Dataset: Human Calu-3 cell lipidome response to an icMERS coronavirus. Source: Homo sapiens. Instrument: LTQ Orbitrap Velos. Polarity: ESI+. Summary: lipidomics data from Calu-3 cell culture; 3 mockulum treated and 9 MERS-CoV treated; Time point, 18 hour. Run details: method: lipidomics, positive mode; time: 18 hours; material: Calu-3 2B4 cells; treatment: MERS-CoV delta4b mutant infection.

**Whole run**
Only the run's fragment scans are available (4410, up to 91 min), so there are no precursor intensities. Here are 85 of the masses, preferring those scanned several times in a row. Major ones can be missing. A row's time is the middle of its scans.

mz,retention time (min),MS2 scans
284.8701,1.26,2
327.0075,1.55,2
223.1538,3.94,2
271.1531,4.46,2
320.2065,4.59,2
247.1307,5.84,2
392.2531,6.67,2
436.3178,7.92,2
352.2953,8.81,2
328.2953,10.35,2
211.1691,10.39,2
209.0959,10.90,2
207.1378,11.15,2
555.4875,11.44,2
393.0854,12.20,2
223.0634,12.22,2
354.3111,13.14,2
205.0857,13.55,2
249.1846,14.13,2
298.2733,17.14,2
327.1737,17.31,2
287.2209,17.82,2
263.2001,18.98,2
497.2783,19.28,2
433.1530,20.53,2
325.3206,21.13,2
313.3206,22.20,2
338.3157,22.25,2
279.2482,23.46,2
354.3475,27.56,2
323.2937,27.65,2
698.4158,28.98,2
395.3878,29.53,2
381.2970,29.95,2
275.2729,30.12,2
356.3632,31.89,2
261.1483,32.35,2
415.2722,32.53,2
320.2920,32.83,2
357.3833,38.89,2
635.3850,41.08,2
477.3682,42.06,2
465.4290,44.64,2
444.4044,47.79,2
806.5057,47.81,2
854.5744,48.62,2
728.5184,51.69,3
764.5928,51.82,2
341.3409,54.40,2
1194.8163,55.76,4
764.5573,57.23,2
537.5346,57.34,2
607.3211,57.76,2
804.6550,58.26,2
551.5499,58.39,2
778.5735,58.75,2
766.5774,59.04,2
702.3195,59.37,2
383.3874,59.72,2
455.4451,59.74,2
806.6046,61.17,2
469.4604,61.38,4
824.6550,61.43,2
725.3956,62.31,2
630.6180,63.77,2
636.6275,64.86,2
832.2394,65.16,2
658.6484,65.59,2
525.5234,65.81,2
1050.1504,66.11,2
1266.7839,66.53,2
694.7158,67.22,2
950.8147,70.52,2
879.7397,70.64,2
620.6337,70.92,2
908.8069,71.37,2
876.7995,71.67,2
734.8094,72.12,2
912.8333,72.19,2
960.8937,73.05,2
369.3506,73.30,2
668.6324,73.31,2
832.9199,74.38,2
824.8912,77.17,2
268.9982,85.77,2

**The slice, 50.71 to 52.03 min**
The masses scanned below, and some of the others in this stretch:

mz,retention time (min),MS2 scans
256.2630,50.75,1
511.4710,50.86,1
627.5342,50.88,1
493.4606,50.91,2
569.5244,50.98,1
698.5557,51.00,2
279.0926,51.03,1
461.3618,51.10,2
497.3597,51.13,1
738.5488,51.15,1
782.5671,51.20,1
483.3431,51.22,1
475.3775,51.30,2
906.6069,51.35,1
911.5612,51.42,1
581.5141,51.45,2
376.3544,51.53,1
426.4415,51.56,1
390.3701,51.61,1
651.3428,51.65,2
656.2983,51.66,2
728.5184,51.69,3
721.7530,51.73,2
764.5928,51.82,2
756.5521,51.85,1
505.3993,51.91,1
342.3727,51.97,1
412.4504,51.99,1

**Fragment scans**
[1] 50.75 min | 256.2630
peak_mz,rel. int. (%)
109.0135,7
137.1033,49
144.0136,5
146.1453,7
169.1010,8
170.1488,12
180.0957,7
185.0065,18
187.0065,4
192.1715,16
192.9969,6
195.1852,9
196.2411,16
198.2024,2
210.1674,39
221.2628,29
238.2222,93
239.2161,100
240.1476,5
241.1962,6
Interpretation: Best ion formula, uncertain: C16H34NO+. Much of the strong signal is not assigned to this ion.

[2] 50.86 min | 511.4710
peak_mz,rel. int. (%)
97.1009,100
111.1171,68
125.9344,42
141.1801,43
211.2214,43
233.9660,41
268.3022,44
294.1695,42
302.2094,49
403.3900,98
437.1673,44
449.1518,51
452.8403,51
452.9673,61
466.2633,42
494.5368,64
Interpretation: Fragment formulas: 111.1171 C8H15+, 97.1009 C7H13+. Best ion formula, uncertain: C32H63O4+.

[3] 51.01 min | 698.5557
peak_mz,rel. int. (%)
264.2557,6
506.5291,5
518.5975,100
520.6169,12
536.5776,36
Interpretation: Ion formula C40H76NO8+; adduct and structure open. A better scan would help confirm this. Much of the strong signal is not assigned to this ion.

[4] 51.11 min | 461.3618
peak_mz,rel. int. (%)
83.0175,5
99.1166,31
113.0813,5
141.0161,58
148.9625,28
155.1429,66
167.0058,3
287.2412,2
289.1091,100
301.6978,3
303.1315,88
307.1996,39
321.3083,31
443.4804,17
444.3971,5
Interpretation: Ion formula C29H49O4+; adduct and structure open. A better scan would help confirm this. Much of the strong signal is not assigned to this ion.

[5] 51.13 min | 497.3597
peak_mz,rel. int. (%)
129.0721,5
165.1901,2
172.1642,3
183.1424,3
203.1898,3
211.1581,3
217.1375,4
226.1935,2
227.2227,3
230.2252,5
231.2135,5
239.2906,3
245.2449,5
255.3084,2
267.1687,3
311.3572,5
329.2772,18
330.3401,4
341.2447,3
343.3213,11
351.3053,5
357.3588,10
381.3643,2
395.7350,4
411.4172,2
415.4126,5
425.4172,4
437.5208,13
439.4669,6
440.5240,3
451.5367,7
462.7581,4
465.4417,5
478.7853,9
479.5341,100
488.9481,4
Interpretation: Ion formula C30H50NaO4+; adduct and structure open. This ion alone may not settle the call.

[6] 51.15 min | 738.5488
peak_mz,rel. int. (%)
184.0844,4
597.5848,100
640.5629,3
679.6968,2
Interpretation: Best ion formula, uncertain: C40H77NNaO9+. This ion alone may not settle the call.

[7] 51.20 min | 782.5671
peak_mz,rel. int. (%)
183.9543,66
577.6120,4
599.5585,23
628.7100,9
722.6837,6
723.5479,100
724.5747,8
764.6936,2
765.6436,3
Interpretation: Best ion formula, uncertain: C44H81NO8P+. Much of the strong signal is not assigned to this ion.

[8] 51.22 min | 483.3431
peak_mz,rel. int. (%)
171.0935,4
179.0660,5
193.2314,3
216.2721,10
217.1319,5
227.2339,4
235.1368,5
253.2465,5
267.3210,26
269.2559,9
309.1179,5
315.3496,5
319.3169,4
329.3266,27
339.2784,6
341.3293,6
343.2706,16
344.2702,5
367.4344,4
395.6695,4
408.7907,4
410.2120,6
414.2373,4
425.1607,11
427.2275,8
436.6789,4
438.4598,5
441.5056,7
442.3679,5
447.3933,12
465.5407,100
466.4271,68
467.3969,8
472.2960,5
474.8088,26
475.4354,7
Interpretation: Best ion formula, uncertain: C29H48NaO4+. This ion alone may not settle the call.

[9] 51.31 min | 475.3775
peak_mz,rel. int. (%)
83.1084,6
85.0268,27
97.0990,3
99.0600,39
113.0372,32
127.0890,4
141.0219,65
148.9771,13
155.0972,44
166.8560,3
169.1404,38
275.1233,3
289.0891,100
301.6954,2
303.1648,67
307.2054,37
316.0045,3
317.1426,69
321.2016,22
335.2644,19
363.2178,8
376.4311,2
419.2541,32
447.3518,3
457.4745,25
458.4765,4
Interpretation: Ion formula C30H51O4+; adduct and structure open. A better scan would help confirm this. Much of the strong signal is not assigned to this ion.

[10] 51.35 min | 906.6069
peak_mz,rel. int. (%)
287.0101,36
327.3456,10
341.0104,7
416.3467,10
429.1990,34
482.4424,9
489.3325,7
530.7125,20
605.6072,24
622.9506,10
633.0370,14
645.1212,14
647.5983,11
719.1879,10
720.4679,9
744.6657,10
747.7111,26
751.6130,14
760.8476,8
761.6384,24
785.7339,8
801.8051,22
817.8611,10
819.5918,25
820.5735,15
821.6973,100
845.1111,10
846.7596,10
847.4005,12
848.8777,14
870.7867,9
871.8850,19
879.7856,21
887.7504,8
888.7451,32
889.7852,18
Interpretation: Best ion formula, uncertain: C47H89NO13P+. A better scan would help confirm this. Much of the strong signal is not assigned to this ion.

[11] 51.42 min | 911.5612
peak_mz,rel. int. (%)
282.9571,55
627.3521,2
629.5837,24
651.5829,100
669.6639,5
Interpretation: Likely the lipid PI 38:3 (C47H85O13P, [M+Na]+). A better scan would help confirm this. Estimated probability 0.90.

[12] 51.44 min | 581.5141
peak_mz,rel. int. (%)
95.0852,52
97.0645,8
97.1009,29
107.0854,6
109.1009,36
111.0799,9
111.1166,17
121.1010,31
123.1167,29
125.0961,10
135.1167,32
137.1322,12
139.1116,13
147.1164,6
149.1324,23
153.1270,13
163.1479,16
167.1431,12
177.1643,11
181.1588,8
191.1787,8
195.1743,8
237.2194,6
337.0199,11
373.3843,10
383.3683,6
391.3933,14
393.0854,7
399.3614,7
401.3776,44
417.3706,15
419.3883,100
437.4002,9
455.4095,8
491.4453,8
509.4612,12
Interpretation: Best ion formula, uncertain: C36H69O5+. Estimated probability 0.65.

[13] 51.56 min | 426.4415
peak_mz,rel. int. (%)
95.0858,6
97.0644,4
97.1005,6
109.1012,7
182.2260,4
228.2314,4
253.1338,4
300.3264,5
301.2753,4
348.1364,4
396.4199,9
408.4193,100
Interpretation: Small ions: 109.1012 C8H13+, 97.1005 C7H13+, 95.0858 C7H11+. No formula scored well. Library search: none.

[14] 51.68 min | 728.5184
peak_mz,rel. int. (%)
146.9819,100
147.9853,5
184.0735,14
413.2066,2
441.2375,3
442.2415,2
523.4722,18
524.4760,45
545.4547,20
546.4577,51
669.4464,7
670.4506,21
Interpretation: Peaks explained: 523.4722 C33H63O4+, 146.9819 C2H5NaO4P+. C38H76NNaO8P+; most likely C38H76NO8P as [M+Na]+. No structure assigned. Estimated probability 0.86. Class: Glycerophospholipids.

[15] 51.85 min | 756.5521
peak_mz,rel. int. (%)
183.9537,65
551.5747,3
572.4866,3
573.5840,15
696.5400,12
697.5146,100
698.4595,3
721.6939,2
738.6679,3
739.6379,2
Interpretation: Best ion formula, uncertain: C42H79NO8P+. Estimated probability 0.55.

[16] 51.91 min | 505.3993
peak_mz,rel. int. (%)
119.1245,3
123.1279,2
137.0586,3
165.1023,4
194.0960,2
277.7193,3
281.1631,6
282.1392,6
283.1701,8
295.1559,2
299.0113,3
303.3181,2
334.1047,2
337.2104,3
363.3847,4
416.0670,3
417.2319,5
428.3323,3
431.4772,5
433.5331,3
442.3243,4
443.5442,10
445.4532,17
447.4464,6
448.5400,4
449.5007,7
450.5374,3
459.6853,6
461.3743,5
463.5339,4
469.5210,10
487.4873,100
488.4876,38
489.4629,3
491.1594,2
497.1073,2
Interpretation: Best ion formula, uncertain: C30H53N2O4+. A better scan would help confirm this.

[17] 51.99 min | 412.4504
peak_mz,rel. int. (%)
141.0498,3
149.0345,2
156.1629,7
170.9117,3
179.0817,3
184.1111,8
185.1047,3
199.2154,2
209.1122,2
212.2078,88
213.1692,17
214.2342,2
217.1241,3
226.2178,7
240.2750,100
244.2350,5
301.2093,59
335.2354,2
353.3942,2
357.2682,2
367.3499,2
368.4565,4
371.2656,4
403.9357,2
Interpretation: Ion formula C27H58NO+; adduct and structure open. A better scan would help confirm this. Much of the strong signal is not assigned to this ion.

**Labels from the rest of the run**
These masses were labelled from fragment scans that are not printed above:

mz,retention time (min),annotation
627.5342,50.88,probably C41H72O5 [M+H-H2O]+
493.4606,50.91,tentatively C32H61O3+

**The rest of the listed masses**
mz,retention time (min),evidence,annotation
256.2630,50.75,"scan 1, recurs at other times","tentatively C16H34NO+ (the spectrum may be mixed) (perhaps background, or a peak's tail)"
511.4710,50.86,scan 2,tentatively C32H63O4+
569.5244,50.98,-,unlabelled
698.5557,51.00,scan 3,probably C40H76NO8+ (the spectrum may be mixed)
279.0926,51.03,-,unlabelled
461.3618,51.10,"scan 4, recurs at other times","probably C29H49O4+ (the spectrum may be mixed) (perhaps background, or a peak's tail)"
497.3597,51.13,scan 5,probably C30H50NaO4+
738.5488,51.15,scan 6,tentatively C40H77NNaO9+
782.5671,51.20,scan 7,tentatively C44H81NO8P+ (the spectrum may be mixed)
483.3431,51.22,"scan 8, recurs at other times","tentatively C29H48NaO4+ (perhaps background, or a peak's tail)"
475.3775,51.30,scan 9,probably C30H51O4+ (the spectrum may be mixed)
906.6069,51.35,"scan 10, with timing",probably [M+NH4]+ of the molecule that gives 911.5612 (likely PI 38:3)
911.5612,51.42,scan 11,"likely PI 38:3, C47H85O13P [M+Na]+"
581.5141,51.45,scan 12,tentatively C36H69O5+
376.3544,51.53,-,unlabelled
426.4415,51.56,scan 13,unlabelled
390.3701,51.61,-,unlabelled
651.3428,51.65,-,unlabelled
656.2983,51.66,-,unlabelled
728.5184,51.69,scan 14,probably C38H76NO8P [M+Na]+
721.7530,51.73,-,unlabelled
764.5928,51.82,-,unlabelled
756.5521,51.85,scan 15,tentatively C42H79NO8P+
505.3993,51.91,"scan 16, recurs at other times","tentatively C30H53N2O4+ (perhaps background, or a peak's tail)"
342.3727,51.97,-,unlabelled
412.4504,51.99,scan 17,probably C27H58NO+ (the spectrum may be mixed)

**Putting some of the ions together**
- At 51.42 min, 2 masses probably come from one molecule, likely PI 38:3 (C47H85O13P): 911.5612 [M+Na]+ and 906.6069 [M+NH4]+.